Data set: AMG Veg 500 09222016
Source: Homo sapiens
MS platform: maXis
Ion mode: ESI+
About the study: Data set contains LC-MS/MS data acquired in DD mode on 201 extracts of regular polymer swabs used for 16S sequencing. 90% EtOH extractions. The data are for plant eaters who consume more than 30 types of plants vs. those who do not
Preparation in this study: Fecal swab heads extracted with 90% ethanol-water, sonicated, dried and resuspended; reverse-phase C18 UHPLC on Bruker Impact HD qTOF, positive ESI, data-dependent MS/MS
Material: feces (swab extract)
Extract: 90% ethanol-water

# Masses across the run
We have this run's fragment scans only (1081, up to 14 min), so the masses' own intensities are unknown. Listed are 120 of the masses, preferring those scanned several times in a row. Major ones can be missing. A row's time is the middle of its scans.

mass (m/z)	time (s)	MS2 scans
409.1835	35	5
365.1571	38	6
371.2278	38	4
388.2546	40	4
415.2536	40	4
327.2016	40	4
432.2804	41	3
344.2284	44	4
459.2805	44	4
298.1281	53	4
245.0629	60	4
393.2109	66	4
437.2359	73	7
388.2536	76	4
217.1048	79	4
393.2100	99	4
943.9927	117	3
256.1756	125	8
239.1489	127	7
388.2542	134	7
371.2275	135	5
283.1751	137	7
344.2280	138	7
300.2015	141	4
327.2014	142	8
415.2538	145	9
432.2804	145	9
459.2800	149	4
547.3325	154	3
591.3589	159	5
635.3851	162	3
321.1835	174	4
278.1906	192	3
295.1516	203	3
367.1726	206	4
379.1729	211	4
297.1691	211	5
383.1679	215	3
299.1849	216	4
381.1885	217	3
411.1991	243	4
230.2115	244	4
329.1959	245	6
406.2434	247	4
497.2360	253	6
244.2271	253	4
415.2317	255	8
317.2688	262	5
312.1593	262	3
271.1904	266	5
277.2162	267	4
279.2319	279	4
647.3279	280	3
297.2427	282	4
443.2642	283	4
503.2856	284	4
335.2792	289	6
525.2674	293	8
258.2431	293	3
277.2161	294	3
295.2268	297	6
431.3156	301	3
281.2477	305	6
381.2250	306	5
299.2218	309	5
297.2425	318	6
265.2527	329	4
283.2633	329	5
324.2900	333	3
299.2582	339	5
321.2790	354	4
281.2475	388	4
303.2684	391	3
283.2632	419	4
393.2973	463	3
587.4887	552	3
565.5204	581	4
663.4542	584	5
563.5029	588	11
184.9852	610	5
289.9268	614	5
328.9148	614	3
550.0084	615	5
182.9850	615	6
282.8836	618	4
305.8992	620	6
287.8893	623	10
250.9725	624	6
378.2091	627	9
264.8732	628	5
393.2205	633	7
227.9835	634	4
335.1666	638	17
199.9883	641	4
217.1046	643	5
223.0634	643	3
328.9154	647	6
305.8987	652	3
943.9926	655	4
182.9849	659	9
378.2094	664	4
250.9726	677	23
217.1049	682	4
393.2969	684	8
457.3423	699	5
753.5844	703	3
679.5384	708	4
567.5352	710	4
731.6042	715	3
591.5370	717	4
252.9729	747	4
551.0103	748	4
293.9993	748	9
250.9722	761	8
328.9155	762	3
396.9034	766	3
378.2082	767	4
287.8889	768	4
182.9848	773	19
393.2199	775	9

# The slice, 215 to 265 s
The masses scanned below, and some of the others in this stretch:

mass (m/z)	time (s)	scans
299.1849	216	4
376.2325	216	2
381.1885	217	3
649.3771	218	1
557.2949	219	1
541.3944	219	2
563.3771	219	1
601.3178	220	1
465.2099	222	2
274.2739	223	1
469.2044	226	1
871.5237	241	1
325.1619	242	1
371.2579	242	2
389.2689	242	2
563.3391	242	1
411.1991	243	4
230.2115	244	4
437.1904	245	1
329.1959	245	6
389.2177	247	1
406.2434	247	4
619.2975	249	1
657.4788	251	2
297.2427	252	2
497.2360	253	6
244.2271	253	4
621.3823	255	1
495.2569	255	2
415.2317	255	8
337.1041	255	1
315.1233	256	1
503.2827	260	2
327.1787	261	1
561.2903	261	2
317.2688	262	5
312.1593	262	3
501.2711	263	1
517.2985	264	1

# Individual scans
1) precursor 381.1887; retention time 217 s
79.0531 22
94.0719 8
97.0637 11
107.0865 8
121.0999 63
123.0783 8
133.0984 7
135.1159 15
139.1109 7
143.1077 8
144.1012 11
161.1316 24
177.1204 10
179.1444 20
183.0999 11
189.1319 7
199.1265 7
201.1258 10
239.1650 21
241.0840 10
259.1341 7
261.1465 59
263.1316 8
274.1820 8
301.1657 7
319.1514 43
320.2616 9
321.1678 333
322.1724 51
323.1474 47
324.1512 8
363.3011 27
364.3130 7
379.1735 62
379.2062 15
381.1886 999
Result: Assigned product ions: 321.1678 C18H25O5+, 261.1465 C16H21O3+, 161.1316 C12H17+, 121.0999 C9H13+. C18H30NaO7+; most likely C18H30O7 as [M+Na]+. No structure assigned. Likely class: Carboxylic acids and derivatives.
Chance of each structure for C18H30O7 [M+Na]+:
  2-[6-(2,4-diacetyloxybutyl)-3-methyloxan-2-yl]ethyl acetate, CC(=O)OCCC(CC1CCC(C)C(CCOC(C)=O)O1)OC(C)=O 18%
  not listed 82%

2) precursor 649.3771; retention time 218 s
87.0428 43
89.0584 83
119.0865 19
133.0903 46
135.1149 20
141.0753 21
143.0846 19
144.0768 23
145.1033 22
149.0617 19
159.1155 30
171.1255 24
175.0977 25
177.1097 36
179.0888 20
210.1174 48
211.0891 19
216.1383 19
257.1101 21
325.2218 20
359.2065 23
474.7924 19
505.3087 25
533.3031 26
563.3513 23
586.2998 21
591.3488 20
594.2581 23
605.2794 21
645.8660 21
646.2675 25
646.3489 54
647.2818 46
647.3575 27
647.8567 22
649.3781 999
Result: Fragments with one fitting formula: 143.0846 C11H11+. No confident formula. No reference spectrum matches.

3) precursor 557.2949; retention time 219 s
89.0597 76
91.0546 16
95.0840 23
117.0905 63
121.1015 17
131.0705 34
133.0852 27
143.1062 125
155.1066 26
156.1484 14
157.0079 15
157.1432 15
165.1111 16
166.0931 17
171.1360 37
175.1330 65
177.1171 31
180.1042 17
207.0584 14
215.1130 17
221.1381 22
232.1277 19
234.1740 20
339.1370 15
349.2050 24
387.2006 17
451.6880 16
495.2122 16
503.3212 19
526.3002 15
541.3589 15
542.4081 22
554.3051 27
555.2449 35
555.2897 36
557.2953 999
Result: Fragments with one fitting formula: 143.1062 C8H15O2+, 133.0852 C6H13O3+, 117.0905 C6H13O2+, 89.0597 C4H9O2+. Possible markers: 133.0852 (polyethylene glycol unit), 89.0597 (polyethylene glycol unit). No confident formula. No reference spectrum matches.

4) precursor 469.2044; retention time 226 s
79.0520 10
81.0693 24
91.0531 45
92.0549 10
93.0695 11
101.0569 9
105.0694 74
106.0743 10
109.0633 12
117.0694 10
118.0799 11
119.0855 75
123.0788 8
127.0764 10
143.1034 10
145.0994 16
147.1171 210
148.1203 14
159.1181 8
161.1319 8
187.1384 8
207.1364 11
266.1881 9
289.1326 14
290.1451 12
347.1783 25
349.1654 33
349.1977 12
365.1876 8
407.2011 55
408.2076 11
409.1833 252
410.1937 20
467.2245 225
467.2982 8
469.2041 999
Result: [M+Na]+ of C21H34O10; a weak lead is CC(=CCC(COC1OC(CO)C(O)C(O)C1O)C(C)C(=O)O)CC1CC(C)C(=O)O1 or something close to it. This ion alone may not settle the call.

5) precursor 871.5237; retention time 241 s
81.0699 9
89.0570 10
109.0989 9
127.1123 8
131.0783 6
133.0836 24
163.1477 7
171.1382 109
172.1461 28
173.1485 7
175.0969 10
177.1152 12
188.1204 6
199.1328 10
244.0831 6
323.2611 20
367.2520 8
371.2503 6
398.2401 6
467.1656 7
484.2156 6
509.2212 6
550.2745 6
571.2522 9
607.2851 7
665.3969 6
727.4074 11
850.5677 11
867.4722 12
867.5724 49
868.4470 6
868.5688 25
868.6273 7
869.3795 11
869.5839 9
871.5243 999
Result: Fragments with one fitting formula: 163.1477 C12H19+, 81.0699 C6H9+. No confident formula. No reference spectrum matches.

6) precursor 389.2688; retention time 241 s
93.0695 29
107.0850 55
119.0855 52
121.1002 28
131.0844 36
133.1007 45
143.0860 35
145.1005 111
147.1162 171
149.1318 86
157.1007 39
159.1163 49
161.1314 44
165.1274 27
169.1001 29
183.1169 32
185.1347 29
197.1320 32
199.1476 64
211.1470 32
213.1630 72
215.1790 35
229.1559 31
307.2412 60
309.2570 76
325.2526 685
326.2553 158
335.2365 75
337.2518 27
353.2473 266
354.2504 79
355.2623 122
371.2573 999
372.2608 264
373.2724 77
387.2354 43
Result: Precursor loses H2O to 371.2573, 2 H2O to 353.2473, CH2O2 + H2O to 325.2526. Assigned ions: 371.2573 C24H35O3+, 335.2365 C24H31O+, 309.2570 C23H33+, 149.1318 C11H17+, 147.1162 C11H15+, 145.1005 C11H13+. [M+H]+ of C24H36O4; a weak lead is 3,12-Diketocholanic acid, CC(CCC(=O)O)C1CCC2C3CCC4CC(=O)CCC4(C)C3CC(=O)C12C or something close to it.

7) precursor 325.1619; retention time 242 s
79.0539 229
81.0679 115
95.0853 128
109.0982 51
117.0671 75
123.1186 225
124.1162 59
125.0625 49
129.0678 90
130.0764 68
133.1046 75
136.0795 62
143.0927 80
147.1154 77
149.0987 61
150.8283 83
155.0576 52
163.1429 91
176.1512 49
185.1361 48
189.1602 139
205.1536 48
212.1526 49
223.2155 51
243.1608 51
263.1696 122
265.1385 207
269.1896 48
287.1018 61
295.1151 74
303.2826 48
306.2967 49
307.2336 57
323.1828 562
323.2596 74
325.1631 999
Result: Fragments with one fitting formula: 95.0853 C7H11+, 79.0539 C6H7+. No confident formula. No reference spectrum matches.

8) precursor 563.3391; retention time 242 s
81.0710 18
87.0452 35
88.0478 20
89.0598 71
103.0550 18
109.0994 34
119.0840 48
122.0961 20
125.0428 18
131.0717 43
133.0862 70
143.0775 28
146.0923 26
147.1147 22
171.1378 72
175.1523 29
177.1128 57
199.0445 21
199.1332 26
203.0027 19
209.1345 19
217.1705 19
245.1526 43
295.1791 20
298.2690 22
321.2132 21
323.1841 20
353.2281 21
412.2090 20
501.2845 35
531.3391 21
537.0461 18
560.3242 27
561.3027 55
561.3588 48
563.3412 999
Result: Fragments with one fitting formula: 146.0923 C5H12N3O2+, 122.0961 C8H12N+. No confident formula. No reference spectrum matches.

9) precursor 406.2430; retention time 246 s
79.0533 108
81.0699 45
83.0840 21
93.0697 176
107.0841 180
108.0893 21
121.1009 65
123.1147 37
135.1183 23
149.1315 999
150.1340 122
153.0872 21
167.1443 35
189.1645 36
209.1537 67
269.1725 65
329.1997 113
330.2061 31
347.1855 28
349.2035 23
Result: C19H36NO8+; most likely C19H32O8 as [M+NH4]+. No structure assigned. Likely class: Carboxylic acids and derivatives. This ion alone may not settle the call.

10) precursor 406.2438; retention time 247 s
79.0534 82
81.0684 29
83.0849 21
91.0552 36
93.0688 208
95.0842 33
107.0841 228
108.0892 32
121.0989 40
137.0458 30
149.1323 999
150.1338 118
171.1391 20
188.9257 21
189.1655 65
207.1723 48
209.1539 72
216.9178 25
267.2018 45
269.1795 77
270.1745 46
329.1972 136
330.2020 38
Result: C19H36NO8+; most likely C19H32O8 as [M+NH4]+. No structure assigned. Likely class: Carboxylic acids and derivatives. This ion alone may not settle the call.

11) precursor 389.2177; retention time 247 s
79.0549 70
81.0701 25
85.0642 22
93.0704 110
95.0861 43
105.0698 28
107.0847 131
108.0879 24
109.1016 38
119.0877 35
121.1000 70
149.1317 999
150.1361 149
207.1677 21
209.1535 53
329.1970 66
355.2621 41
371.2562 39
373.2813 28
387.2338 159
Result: Comes out with scan 9, and together they fit one molecule, C19H32O8, as [M+NH4]+ there and [M+H]+ here. The ion is then C19H33O8+.

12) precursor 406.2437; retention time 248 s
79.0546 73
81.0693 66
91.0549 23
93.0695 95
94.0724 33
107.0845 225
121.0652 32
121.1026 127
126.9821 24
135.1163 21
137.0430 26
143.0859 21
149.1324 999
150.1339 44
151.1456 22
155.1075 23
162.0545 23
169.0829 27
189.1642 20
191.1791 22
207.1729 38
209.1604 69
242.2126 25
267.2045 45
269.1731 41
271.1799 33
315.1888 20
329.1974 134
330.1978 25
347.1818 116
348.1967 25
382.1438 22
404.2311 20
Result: C19H36NO8+; most likely C19H32O8 as [M+NH4]+. No structure assigned. Likely class: Carboxylic acids and derivatives. This ion alone may not settle the call.

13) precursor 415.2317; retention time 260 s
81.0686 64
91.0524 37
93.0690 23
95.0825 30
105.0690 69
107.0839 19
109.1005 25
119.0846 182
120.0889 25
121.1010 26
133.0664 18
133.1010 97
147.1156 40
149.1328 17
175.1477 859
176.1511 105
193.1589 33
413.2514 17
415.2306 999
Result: Fragments: 175.1477 C13H19+, 133.1010 C10H13+, 119.0846 C9H11+. C21H35O8+; most likely C21H34O8 as [M+H]+. No structure assigned.
Chance of each structure for C21H34O8 [M+H]+:
  CC(=O)OC(C)C=CC1=C(C)CC(OC2OC(CO)C(O)C(O)C2O)CC1(C)C (in silico) 11%
  not listed 89%

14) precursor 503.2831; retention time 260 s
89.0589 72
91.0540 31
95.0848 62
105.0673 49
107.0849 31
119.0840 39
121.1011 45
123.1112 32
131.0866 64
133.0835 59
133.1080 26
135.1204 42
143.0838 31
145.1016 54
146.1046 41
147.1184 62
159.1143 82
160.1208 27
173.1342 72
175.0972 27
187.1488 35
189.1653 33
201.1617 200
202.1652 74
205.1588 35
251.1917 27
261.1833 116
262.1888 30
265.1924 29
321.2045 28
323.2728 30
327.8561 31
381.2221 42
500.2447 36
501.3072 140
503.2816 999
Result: Fragments with one fitting formula: 121.1011 C9H13+, 107.0849 C8H11+, 95.0848 C7H11+, 91.0540 C7H7+, 89.0589 C4H9O2+. Possible markers: 91.0540 (benzyl or tropylium), 89.0589 (polyethylene glycol unit). No confident formula. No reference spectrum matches.

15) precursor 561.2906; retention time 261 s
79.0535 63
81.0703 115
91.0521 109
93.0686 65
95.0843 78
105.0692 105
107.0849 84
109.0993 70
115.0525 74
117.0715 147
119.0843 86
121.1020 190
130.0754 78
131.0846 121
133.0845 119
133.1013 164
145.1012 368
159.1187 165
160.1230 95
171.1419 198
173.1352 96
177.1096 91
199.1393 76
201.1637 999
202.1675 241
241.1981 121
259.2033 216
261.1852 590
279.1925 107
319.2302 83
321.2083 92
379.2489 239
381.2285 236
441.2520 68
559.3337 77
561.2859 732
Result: Fragments with one fitting formula: 131.0846 C10H11+, 107.0849 C8H11+, 105.0692 C8H9+, 79.0535 C6H7+. No confident formula. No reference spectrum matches.

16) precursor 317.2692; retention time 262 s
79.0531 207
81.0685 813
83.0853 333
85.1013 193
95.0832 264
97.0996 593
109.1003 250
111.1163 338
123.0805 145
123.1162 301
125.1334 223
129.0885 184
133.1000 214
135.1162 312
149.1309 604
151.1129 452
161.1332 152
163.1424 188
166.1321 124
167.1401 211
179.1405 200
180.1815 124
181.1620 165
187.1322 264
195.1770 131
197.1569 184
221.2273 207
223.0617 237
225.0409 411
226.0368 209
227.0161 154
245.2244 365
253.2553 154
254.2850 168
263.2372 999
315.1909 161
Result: Precursor loses 3 H2O to 263.2372. Assigned product ions: 149.1309 C11H17+, 135.1162 C10H15+, 111.1163 C8H15+, 83.0853 C6H11+. Tentative composition C18H37O4+.

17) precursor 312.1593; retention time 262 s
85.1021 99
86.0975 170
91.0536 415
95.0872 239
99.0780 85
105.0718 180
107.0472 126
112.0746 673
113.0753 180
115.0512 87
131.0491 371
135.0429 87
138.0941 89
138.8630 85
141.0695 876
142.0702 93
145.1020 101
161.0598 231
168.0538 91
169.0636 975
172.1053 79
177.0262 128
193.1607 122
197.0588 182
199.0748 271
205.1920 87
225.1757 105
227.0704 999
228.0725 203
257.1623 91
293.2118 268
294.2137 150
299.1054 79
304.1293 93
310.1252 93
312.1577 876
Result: Peaks explained: 169.0636 C12H9O+, 141.0695 C11H9+, 112.0746 C6H10NO+. C19H22NO3+; most likely C19H21NO3 as [M+H]+. No structure assigned. Likely class: Benzodioxoles.
Chance of each structure for C19H21NO3 [M+H]+:
  Piperettine, O=C(C=CC=CC=Cc1ccc2c(c1)OCO2)N1CCCCC1 53%
  not listed 47%

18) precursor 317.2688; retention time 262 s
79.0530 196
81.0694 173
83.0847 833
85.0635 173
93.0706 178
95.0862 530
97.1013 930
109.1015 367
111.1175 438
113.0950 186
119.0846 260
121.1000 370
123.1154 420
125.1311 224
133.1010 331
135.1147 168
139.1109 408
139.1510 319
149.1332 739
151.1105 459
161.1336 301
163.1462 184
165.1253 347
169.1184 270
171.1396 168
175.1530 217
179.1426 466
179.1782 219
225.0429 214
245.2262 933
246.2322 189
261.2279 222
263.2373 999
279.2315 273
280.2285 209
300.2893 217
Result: Precursor loses 3 H2O to 263.2373. Fragment formulas: 245.2262 C18H29+, 151.1105 C10H15O+, 97.1013 C7H13+, 83.0847 C6H11+. C18H37O4+; most likely C18H36O4 as [M+H]+. No structure assigned.

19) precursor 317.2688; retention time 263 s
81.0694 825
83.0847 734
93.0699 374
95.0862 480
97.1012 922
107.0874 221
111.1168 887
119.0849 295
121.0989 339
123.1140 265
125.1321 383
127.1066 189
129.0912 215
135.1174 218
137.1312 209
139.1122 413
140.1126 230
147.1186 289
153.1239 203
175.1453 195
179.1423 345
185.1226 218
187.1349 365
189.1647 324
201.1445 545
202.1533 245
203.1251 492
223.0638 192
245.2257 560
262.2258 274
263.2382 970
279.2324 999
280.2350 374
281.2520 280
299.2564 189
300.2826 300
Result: Precursor loses H2O to 299.2564. Composition C18H37O4+; not identified further. A better scan would help confirm this.

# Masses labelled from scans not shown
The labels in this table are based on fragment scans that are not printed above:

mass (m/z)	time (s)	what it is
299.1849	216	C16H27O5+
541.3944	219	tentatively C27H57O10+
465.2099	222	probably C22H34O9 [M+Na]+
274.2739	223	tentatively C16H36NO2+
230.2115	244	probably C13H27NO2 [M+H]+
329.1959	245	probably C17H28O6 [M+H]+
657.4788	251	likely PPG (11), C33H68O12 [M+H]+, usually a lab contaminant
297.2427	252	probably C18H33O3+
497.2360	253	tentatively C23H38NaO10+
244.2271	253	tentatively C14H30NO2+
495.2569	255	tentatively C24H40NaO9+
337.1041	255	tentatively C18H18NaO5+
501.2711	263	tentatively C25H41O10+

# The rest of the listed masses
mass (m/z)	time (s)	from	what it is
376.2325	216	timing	probably [M+NH4]+ of the molecule that gives 381.1885 (C18H30O7)
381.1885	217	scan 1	probably C18H30O7 [M+Na]+
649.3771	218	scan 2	unknown
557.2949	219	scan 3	unknown
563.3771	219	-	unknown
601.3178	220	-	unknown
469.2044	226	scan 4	tentatively CC(=CCC(COC1OC(CO)C(O)C(O)C1O)C(C)C(=O)O)CC1CC(C)C(=O)O1 or an isomer, C21H34O10 [M+Na]+
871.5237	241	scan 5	unknown
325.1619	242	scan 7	unknown
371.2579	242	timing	probably [M+H-H2O]+ of the molecule that gives 389.2689 (tentatively 3,12-Diketocholanic acid or an isomer)
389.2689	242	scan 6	tentatively 3,12-Diketocholanic acid or an isomer, C24H36O4 [M+H]+
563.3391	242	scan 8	unknown
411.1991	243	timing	probably [M+Na]+ of the molecule that gives 389.2177 (C19H32O8)
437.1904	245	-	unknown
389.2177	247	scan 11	probably C19H32O8 [M+H]+
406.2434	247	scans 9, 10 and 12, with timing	probably [M+NH4]+ of the molecule that gives 389.2177 (C19H32O8)
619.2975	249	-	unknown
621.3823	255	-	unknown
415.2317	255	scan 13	probably C21H34O8 [M+H]+
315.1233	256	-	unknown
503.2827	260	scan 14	unknown
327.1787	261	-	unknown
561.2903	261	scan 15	unknown
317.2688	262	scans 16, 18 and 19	probably C18H36O4 [M+H]+
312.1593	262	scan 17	probably C19H21NO3 [M+H]+
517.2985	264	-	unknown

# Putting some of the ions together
- At 217 s, 2 masses probably come from one molecule, C18H30O7: 381.1885 [M+Na]+ and 376.2325 [M+NH4]+.
- At 242 s, 2 masses probably come from one molecule, tentatively 3,12-Diketocholanic acid or an isomer (C24H36O4): 389.2689 [M+H]+ and 371.2579 [M+H-H2O]+.
- At 247 s, 3 masses probably come from one molecule, C19H32O8: 389.2177 [M+H]+, 411.1991 [M+Na]+ and 406.2434 [M+NH4]+.